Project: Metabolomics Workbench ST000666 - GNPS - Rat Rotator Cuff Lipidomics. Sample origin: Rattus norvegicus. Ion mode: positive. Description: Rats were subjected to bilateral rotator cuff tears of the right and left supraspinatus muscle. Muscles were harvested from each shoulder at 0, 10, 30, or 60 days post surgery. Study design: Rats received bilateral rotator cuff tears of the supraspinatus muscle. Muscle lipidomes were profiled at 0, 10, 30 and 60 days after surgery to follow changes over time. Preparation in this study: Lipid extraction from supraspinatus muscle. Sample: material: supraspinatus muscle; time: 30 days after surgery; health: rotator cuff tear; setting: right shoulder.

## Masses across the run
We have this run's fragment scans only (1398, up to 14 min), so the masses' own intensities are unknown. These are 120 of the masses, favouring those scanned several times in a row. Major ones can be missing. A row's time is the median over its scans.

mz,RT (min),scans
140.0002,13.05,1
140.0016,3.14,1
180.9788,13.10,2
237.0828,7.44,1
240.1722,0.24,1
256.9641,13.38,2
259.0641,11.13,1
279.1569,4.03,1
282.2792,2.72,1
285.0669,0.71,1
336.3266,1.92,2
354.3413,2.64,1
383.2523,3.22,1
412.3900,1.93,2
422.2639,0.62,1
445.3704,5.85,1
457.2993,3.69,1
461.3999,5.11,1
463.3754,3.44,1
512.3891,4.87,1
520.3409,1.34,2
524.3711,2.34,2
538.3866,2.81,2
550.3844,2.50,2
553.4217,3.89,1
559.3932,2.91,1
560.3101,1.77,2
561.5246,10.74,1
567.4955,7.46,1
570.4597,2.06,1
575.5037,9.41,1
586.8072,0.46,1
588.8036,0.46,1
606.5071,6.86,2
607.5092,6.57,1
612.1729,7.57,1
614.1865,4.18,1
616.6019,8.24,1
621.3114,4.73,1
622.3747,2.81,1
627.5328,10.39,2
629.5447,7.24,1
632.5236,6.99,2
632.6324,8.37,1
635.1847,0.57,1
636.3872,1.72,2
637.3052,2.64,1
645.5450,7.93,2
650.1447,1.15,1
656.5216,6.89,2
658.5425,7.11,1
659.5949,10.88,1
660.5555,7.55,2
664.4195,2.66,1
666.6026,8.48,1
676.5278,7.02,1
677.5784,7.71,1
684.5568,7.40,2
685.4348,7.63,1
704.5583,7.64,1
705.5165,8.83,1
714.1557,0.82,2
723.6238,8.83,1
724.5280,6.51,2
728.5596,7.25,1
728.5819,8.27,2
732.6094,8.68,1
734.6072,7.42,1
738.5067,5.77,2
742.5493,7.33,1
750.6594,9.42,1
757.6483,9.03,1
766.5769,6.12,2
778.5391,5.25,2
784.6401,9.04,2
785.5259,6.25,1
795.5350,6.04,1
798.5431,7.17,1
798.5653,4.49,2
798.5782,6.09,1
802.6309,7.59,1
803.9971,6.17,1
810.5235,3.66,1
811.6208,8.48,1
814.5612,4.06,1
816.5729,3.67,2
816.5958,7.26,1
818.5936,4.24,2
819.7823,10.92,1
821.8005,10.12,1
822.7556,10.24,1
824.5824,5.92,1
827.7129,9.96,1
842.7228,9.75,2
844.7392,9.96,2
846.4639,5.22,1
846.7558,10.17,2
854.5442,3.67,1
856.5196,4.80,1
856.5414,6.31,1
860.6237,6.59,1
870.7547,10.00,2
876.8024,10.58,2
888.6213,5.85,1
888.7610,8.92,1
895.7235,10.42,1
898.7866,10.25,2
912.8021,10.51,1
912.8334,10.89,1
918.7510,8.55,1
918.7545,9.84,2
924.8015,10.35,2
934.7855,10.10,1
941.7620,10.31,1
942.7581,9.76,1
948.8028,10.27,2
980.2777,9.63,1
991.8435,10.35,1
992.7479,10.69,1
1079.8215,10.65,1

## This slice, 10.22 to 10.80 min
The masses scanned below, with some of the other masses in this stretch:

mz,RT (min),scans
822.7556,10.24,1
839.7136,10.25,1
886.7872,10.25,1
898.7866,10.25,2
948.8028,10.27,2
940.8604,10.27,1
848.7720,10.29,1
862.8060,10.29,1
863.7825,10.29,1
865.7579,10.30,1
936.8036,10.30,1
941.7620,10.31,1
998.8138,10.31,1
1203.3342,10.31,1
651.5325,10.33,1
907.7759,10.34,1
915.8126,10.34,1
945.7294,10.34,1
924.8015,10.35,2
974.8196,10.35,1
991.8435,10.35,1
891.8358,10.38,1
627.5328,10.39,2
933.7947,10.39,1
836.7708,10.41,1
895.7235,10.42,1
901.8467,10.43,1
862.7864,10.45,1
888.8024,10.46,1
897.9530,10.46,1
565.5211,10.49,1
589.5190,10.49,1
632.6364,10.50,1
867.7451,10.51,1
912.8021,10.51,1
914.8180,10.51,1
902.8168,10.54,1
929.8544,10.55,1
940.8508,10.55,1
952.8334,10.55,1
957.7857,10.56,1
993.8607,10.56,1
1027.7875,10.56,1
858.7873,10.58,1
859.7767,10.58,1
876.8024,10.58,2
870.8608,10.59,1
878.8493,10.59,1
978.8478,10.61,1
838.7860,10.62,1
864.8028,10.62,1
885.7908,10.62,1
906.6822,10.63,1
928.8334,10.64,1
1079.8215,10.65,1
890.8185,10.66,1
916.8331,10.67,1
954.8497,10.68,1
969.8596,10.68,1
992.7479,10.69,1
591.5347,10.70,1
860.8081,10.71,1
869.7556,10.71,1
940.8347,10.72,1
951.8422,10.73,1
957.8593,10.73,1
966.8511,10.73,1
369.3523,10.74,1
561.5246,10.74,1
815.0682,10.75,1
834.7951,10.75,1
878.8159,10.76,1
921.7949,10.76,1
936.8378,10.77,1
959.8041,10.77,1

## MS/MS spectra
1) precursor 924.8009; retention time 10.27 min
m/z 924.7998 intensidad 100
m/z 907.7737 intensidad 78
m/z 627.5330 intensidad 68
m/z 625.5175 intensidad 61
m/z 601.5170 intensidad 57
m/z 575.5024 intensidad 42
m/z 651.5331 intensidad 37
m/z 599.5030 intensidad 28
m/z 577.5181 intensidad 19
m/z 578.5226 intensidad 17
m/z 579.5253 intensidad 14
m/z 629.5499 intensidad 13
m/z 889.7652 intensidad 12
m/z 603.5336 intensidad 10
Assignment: Lipid: TG 56:6 (C59H102O6, [M+NH4]+).
Peak assignments: 924.7998 precursor; 907.7737 C59H103O6+ (NH3 lost); 889.7652 C59H101O5+ (H2O + NH3 lost); 651.5331 C43H71O4+; 629.5499 C41H73O4+; 627.5330 C41H71O4+; 625.5175 C41H69O4+; 603.5336 C39H71O4+; 601.5170 C39H69O4+; 599.5030 C39H67O4+; 577.5181 C37H69O4+; 575.5024 C37H67O4+

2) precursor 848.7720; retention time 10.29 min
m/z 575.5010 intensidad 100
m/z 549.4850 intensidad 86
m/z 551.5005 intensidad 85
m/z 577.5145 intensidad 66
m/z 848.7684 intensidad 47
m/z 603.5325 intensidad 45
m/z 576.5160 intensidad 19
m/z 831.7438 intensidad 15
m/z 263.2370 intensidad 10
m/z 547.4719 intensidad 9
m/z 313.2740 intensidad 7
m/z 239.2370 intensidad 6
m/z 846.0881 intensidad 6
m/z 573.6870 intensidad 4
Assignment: Lipid: TG 50:2 (C53H98O6, [M+NH4]+).
Peak assignments: 848.7684 precursor; 831.7438 C53H99O6+ (NH3 lost); 603.5325 C39H71O4+; 575.5010 C37H67O4+; 547.4719 C35H63O4+; 313.2740 C19H37O3+; 263.2370 C18H31O+; 239.2370 C16H31O+

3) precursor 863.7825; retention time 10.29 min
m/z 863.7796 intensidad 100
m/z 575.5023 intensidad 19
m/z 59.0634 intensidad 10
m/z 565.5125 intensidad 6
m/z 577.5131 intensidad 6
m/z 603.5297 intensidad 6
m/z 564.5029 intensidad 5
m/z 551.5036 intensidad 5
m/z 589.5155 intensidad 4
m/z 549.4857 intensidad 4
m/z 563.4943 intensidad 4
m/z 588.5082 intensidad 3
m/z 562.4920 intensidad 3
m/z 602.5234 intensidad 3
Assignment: The ion is C53H103N2O6+. This ion alone may not settle the call.
Peak assignments: 863.7796 precursor; 603.5297 C34H71N2O6+; 589.5155 C33H69N2O6+; 577.5131 C32H69N2O6+; 563.4943 C35H65NO4+•; 551.5036 C35H67O4+

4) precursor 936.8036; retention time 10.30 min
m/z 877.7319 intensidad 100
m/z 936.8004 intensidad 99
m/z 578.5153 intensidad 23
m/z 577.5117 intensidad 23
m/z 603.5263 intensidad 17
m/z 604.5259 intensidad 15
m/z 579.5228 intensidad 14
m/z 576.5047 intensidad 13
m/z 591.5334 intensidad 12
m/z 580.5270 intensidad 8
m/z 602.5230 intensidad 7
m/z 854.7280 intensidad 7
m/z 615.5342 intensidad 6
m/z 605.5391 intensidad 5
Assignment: The ion is C60H106NO6+. Class: Glycerolipids.
Peak assignments: 936.8004 precursor; 877.7319 C57H97O6+ (C3H9N lost); 854.7280 C54H96NO6+ (C6H10 lost); 615.5342 C40H71O4+; 591.5334 C38H71O4+; 578.5153 C36H68NO4+

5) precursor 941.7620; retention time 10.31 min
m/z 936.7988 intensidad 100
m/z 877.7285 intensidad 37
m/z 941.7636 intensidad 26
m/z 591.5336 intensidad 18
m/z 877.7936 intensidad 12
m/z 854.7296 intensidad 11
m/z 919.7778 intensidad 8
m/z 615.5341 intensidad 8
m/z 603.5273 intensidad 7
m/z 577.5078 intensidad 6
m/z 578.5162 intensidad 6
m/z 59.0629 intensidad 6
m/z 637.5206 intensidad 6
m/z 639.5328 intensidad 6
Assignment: Best ion formula, uncertain: C60H102NaO6+. This ion alone may not settle the call.

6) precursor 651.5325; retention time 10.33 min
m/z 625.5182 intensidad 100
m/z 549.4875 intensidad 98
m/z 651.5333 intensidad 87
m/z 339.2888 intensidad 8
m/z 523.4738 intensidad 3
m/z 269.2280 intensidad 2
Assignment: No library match. Tentative formulas, best first: C36H76O7P+ 0.63; C38H71N2O6+ 0.17; C43H71O4+ 0.13. Top candidate: [M+H]+ of C36H75O7P. Assuming C36H76O7P+: fragment formulas: 625.5182 C34H74O7P+, 549.4875 C35H65O4+, 339.2888 C21H39O3+.

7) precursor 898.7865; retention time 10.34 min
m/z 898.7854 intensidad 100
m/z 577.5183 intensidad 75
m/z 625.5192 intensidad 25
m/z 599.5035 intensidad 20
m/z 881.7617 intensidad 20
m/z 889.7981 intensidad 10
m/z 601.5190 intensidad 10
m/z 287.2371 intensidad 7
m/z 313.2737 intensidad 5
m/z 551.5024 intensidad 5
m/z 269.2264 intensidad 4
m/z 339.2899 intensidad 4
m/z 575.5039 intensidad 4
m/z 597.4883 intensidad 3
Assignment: [M+NH4]+ of TG 54:5, C57H100O6 (rule-based lipid annotation).
Peak assignments: 898.7854 precursor; 881.7617 C57H101O6+ (NH3 lost); 625.5192 C41H69O4+; 601.5190 C39H69O4+; 599.5035 C39H67O4+; 597.4883 C39H65O4+; 577.5183 C37H69O4+; 575.5039 C37H67O4+; 551.5024 C35H67O4+; 339.2899 C21H39O3+; 313.2737 C19H37O3+; 287.2371 C20H31O+; 269.2264 C20H29+

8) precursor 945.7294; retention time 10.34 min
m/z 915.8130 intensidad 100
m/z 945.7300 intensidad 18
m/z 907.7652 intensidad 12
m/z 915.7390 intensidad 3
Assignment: Appears at about the same time as scan 1, and the two masses fit one molecule, C59H102O6, as [M+NH4]+ there and [M+K]+ here. The ion is then C59H102KO6+.

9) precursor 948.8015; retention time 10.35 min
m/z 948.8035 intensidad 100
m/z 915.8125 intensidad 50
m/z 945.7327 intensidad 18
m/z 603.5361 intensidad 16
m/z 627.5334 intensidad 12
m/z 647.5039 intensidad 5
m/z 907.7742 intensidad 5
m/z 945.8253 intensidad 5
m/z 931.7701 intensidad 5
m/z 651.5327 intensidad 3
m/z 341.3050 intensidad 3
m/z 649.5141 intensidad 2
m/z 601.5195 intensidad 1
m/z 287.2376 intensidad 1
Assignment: Lipid: TG 58:8 (C61H102O6, [M+NH4]+).
Peak assignments: 948.8035 precursor; 907.7742 C59H103O6+ (C2H3N lost); 651.5327 C43H71O4+; 647.5039 C43H67O4+; 627.5334 C41H71O4+; 603.5361 C39H71O4+; 341.3050 C21H41O3+

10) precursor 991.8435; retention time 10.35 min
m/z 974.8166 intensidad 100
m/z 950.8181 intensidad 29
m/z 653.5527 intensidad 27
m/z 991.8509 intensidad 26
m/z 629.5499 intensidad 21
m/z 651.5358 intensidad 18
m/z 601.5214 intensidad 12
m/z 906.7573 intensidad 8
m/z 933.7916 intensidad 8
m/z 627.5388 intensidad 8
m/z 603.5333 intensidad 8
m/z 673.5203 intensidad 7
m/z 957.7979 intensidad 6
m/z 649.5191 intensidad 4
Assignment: The ion is C63H111N2O6+. This ion alone may not settle the call.
Peak assignments: 991.8509 precursor; 974.8166 C63H108NO6+ (NH3 lost); 957.7979 C62H105N2O5+; 950.8181 C61H108NO6+ (C2H3N lost); 933.7916 C61H105O6+ (C2H6N2 lost); 906.7573 C58H100NO6+ (C5H11N lost); 653.5527 C43H73O4+; 651.5358 C43H71O4+; 601.5214 C39H69O4+

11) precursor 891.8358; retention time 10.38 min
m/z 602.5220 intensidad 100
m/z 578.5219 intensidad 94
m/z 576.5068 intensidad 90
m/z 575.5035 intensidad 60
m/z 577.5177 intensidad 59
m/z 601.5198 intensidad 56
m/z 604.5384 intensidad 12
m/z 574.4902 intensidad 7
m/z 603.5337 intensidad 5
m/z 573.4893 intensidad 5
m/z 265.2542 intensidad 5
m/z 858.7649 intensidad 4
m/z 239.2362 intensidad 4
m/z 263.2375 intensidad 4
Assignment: Best ion formula, uncertain: C57H111O6+.

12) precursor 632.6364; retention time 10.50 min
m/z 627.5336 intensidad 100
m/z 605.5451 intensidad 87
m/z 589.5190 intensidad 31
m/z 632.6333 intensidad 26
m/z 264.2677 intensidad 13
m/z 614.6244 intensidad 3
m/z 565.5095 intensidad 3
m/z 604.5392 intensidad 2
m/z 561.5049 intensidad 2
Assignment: Likely inorganic or metal-containing ion.

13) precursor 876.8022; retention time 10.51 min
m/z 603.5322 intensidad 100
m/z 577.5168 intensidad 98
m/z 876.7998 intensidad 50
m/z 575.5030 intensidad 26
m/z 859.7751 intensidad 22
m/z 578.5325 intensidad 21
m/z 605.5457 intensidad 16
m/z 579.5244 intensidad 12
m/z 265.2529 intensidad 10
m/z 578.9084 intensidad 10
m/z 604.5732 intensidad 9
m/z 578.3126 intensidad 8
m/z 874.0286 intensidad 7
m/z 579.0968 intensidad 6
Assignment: Lipid: TG 52:2 (C55H102O6, [M+NH4]+).
Peak assignments: 876.7998 precursor; 859.7751 C55H103O6+ (NH3 lost); 603.5322 C39H71O4+; 577.5168 C37H69O4+; 575.5030 C37H67O4+; 265.2529 C18H33O+

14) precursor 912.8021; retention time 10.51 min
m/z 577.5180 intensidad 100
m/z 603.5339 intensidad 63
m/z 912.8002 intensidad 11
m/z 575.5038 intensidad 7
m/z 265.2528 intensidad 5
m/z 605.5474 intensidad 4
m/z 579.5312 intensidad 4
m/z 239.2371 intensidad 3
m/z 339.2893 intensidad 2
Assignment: Ion C58H106NO6+, likely [M+NH4]+ of C58H102O6; structure open. Class: Glycerolipids. This scan alone may not settle the call.
Peak assignments: 912.8002 precursor; 603.5339 C39H71O4+; 577.5180 C37H69O4+; 575.5038 C37H67O4+; 265.2528 C18H33O+

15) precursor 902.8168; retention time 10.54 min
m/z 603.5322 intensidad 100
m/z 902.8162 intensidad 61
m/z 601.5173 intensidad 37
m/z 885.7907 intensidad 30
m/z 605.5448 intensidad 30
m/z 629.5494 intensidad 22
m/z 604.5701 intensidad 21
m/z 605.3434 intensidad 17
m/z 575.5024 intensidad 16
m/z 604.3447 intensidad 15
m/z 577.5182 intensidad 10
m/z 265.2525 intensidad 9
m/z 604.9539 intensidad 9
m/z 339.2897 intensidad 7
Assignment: The ion is C57H108NO6+. Class: Glycerolipids.
Peak assignments: 902.8162 precursor; 885.7907 C57H105O6+ (NH3 lost); 629.5494 C41H73O4+; 604.5701 C39H74NO3+; 603.5322 C39H71O4+; 601.5173 C39H69O4+; 577.5182 C37H69O4+; 575.5024 C37H67O4+; 339.2897 C21H39O3+; 265.2525 C18H33O+

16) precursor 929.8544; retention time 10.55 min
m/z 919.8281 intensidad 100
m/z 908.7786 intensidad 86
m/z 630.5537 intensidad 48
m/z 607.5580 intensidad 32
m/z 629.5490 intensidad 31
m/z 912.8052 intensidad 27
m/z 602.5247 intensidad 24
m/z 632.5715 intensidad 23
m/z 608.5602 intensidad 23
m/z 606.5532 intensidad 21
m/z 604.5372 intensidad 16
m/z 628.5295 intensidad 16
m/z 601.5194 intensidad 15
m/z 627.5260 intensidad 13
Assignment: The ion is C60H113O6+.

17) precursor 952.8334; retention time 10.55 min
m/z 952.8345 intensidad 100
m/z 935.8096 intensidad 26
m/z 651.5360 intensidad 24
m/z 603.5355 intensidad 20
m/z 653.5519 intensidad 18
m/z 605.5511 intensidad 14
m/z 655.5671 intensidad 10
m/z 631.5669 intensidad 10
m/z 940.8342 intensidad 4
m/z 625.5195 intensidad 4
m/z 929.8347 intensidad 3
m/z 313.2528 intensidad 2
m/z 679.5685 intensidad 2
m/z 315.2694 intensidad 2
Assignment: Level 3: TG 58:6 | C61H106O6 | [M+NH4]+.
Peak assignments: 952.8345 precursor; 935.8096 C61H107O6+ (NH3 lost); 679.5685 C45H75O4+; 655.5671 C43H75O4+; 653.5519 C43H73O4+; 651.5360 C43H71O4+; 631.5669 C41H75O4+; 625.5195 C41H69O4+; 605.5511 C39H73O4+; 603.5355 C39H71O4+; 315.2694 C22H35O+; 313.2528 C22H33O+

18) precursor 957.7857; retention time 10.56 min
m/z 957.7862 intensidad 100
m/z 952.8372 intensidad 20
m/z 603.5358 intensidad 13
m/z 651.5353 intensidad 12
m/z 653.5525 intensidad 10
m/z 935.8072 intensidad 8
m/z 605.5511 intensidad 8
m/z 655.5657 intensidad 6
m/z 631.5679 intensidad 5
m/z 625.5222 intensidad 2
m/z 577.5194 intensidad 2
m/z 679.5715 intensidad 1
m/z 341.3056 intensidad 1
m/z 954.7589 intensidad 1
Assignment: Elutes with scan 17, and together they fit one molecule, C61H106O6, as [M+NH4]+ there and [M+Na]+ here. From this scan alone: Best ion formula, uncertain: C61H104NaO6+. The selected precursor is its M+2 isotope peak.

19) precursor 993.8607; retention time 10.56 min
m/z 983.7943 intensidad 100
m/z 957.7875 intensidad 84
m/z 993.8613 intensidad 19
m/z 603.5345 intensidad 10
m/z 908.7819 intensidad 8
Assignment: Best ion formula, uncertain: C63H113N2O6+. This ion alone may not settle the call. Some main peaks are unassigned, so the spectrum may be mixed.

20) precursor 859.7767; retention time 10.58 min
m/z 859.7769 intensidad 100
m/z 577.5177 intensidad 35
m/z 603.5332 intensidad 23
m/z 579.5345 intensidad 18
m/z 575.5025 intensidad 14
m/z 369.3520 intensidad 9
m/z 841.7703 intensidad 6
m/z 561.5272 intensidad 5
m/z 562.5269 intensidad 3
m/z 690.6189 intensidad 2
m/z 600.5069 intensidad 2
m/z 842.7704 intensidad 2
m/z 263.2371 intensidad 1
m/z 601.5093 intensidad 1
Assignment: Comes out with scan 13, and the two masses fit one molecule, C55H102O6, as [M+NH4]+ there and [M+H]+ here. The ion is then C55H103O6+.
Peak assignments: 859.7769 precursor; 603.5332 C39H71O4+; 579.5345 C37H71O4+; 577.5177 C37H69O4+; 575.5025 C37H67O4+; 561.5272 C37H69O3+; 369.3520 C27H45+; 263.2371 C18H31O+

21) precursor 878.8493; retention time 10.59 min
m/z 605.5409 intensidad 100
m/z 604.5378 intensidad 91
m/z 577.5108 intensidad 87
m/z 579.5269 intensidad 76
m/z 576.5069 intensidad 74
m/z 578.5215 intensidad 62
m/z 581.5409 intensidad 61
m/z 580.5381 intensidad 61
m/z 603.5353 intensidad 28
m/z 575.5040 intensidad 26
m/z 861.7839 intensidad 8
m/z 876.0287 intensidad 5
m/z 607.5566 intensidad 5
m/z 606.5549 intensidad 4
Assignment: Best ion formula, uncertain: C56H112NO5+. This scan alone may not settle the call. Some main peaks are unassigned, so the spectrum may be mixed.

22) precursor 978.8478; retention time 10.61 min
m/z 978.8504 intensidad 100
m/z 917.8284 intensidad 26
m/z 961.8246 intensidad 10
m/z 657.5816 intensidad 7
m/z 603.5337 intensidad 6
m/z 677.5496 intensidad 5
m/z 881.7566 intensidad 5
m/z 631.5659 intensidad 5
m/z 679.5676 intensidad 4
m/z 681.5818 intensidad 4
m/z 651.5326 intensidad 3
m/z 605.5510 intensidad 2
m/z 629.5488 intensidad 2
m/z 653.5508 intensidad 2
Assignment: [M+NH4]+ of TG 60:7, C63H108O6 (rule-based lipid annotation).
Peak assignments: 978.8504 precursor; 961.8246 C63H109O6+ (NH3 lost); 917.8284 C62H109O4+ (CH3NO2 lost); 881.7566 C57H101O6+ (C6H11N lost); 681.5818 C45H77O4+; 679.5676 C45H75O4+; 677.5496 C45H73O4+; 657.5816 C43H77O4+; 653.5508 C43H73O4+; 651.5326 C43H71O4+; 631.5659 C41H75O4+; 629.5488 C41H73O4+; 605.5510 C39H73O4+; 603.5337 C39H71O4+

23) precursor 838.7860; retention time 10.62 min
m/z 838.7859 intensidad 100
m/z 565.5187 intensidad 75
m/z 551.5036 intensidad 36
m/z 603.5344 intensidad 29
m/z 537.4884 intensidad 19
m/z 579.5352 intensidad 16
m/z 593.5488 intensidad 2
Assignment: triacylglycerol; TG 49:0; C52H100O6; [M+NH4]+. Sum composition; the individual chains are not resolved.
Peak assignments: 838.7859 precursor; 579.5352 C37H71O4+; 565.5187 C36H69O4+; 551.5036 C35H67O4+; 537.4884 C34H65O4+

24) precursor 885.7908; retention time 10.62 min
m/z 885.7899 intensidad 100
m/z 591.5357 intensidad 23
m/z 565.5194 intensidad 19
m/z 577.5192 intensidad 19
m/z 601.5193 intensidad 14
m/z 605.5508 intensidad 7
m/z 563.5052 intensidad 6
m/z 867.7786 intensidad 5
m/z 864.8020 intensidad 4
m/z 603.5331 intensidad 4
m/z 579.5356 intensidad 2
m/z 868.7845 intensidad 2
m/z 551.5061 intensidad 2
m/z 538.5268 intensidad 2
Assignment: Ion C57H105O6+, likely [M+H]+ of C57H104O6; structure open. Class: Glycerolipids.
Peak assignments: 885.7899 precursor; 867.7786 C57H103O5+ (H2O lost); 605.5508 C39H73O4+; 603.5331 C39H71O4+; 601.5193 C39H69O4+; 591.5357 C38H71O4+; 579.5356 C37H71O4+; 577.5192 C37H69O4+; 565.5194 C36H69O4+; 563.5052 C36H67O4+; 551.5061 C35H67O4+

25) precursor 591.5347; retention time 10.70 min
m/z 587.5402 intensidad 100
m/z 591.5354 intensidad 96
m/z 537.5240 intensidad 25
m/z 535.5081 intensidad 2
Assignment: Best ion formula, uncertain: C38H71O4+.

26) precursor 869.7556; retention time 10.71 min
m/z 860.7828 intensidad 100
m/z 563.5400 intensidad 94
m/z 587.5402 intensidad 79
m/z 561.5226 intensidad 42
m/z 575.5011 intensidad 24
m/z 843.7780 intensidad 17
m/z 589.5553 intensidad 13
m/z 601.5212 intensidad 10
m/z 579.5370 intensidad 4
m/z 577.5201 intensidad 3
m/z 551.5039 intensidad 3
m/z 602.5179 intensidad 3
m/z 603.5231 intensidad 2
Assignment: Best ion formula, uncertain: C56H101O6+. This scan alone may not settle the call.
Peak assignments: 601.5212 C39H69O4+; 589.5553 C39H73O3+; 587.5402 C39H71O3+; 579.5370 C37H71O4+; 575.5011 C37H67O4+; 563.5400 C37H71O3+; 561.5226 C37H69O3+

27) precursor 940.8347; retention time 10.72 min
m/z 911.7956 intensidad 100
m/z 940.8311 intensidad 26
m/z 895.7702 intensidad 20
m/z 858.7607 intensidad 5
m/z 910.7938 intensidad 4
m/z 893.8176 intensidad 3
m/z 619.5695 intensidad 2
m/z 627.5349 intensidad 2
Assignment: Best ion formula, uncertain: C60H110NO6+.
Peak assignments: 940.8311 precursor; 911.7956 C58H105NO6+•

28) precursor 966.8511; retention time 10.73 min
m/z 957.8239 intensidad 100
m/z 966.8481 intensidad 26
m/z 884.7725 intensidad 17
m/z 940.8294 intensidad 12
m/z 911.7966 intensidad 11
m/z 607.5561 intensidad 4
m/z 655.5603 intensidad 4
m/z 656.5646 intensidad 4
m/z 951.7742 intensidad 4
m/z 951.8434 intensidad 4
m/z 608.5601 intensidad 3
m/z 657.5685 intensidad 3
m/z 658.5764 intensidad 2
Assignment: Best ion formula, uncertain: C62H112NO6+. Some main peaks are unassigned, so the spectrum may be mixed.

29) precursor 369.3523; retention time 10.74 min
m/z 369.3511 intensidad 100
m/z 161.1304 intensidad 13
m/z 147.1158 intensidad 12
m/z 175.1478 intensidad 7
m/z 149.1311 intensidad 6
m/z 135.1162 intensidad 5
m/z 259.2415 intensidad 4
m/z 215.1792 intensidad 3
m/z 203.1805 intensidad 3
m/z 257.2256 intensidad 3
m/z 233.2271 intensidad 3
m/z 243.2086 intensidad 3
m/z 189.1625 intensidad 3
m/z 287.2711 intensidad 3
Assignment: The ion is C27H45+. This scan alone may not settle the call.

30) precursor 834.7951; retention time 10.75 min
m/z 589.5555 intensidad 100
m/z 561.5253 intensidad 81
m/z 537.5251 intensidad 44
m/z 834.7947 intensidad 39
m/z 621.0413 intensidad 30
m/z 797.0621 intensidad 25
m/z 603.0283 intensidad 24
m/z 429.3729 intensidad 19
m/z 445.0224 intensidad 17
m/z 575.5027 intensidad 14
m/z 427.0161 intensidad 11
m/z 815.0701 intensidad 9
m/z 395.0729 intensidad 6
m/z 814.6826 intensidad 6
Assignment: Best ion formula, uncertain: C53H104NO5+.
Peak assignments: 834.7947 precursor; 589.5555 C39H73O3+; 561.5253 C37H69O3+; 537.5251 C35H69O3+; 429.3729 C29H49O2+

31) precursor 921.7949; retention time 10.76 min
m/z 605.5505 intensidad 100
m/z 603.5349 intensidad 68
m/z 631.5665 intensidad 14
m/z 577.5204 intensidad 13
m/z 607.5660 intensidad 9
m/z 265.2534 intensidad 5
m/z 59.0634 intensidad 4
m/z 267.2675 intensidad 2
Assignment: Best ion formula, uncertain: C58H106NaO6+.
Peak assignments: 265.2534 C18H33O+

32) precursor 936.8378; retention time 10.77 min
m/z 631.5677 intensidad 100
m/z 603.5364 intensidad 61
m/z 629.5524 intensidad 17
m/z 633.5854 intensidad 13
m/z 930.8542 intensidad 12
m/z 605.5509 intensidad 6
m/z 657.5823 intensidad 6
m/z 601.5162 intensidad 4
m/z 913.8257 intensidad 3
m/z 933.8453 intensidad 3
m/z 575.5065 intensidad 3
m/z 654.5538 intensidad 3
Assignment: Best ion formula, uncertain: C61H110NO5+. This ion alone may not settle the call.
Peak assignments: 657.5823 C43H77O4+; 631.5677 C41H75O4+; 629.5524 C41H73O4+; 605.5509 C39H73O4+; 603.5364 C39H71O4+

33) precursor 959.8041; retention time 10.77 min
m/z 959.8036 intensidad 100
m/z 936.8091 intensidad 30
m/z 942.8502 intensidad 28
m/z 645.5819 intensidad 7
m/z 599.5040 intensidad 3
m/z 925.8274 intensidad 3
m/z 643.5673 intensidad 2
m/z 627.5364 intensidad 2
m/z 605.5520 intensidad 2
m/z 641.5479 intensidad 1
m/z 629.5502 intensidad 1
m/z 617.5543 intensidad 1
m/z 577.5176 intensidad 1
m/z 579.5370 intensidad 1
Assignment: Best ion formula, uncertain: C61H108NaO6+. This scan alone may not settle the call.

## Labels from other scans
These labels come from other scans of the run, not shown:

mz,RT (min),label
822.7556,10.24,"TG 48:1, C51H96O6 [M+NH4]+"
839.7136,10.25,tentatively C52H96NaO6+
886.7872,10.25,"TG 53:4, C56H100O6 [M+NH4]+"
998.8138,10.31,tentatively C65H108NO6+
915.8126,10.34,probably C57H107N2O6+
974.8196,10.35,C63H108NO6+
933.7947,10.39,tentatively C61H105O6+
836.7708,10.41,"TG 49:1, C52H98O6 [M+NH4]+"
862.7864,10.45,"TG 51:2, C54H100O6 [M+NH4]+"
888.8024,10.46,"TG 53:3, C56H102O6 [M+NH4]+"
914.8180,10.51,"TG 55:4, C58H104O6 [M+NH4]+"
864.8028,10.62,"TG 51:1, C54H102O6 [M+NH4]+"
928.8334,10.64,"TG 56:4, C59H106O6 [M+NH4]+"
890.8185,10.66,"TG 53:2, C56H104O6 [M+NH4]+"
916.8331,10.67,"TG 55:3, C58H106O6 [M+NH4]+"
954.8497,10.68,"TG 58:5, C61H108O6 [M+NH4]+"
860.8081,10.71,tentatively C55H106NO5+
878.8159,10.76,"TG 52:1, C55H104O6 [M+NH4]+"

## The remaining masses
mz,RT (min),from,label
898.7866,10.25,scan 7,"TG 54:5, C57H100O6 [M+NH4]+"
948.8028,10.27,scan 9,"TG 58:8, C61H102O6 [M+NH4]+"
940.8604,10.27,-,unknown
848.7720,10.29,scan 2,"TG 50:2, C53H98O6 [M+NH4]+"
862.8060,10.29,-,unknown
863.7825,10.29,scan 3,probably C53H103N2O6+
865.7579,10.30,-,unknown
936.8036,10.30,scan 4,C60H106NO6+
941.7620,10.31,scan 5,tentatively C60H102NaO6+
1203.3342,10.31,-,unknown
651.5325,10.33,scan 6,unknown
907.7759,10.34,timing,probably [M+H]+ of the molecule that gives 924.8015 (TG 56:6)
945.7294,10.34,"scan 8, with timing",probably [M+K]+ of the molecule that gives 924.8015 (TG 56:6)
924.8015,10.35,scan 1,"TG 56:6, C59H102O6 [M+NH4]+"
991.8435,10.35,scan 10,probably C63H111N2O6+
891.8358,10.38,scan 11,tentatively C57H111O6+
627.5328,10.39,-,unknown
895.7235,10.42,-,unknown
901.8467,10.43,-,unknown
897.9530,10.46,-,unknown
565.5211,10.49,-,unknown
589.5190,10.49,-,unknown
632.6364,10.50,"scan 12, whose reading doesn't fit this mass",unknown
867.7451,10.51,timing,probably [M+Na]+ of the molecule that gives 862.7864 (TG 51:2)
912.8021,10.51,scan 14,probably C58H102O6 [M+NH4]+
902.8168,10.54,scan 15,C57H108NO6+
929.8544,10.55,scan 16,probably C60H113O6+
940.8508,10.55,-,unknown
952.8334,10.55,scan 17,"TG 58:6, C61H106O6 [M+NH4]+"
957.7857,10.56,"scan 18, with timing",probably [M+Na]+ of the molecule that gives 952.8334 (TG 58:6)
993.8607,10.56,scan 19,tentatively C63H113N2O6+ (the spectrum may be mixed)
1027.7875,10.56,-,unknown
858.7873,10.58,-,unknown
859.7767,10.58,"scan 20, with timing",probably [M+H]+ of the molecule that gives 876.8024 (TG 52:2)
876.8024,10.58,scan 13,"TG 52:2, C55H102O6 [M+NH4]+"
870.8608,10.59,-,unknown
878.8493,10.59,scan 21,tentatively C56H112NO5+ (the spectrum may be mixed)
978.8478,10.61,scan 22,"TG 60:7, C63H108O6 [M+NH4]+"
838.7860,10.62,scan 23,"TG 49:0, C52H100O6 [M+NH4]+"
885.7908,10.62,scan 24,probably C57H104O6 [M+H]+
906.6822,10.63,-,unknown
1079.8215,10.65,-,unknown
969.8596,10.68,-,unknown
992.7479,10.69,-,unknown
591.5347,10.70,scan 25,tentatively C38H71O4+
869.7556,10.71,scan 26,tentatively C56H101O6+
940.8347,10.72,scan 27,tentatively C60H110NO6+
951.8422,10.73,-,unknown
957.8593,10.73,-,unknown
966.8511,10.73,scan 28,tentatively C62H112NO6+ (the spectrum may be mixed)
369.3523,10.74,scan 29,probably C27H45+
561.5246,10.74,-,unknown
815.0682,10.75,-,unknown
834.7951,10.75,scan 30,tentatively C53H104NO5+
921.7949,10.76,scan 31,tentatively C58H106NaO6+
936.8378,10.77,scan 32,tentatively C61H110NO5+
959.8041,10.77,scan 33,tentatively C61H108NaO6+

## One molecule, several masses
- At 10.35 min, 3 masses probably come from one molecule, TG 56:6 (C59H102O6): 924.8015 [M+NH4]+, 907.7759 [M+H]+ and 945.7294 [M+K]+.
- At 10.45 min, 2 masses probably come from one molecule, TG 51:2 (C54H100O6): 862.7864 [M+NH4]+ and 867.7451 [M+Na]+.
- At 10.55 min, 2 masses probably come from one molecule, TG 58:6 (C61H106O6): 952.8334 [M+NH4]+ and 957.7857 [M+Na]+.
- At 10.58 min, 2 masses probably come from one molecule, TG 52:2 (C55H102O6): 876.8024 [M+NH4]+ and 859.7767 [M+H]+.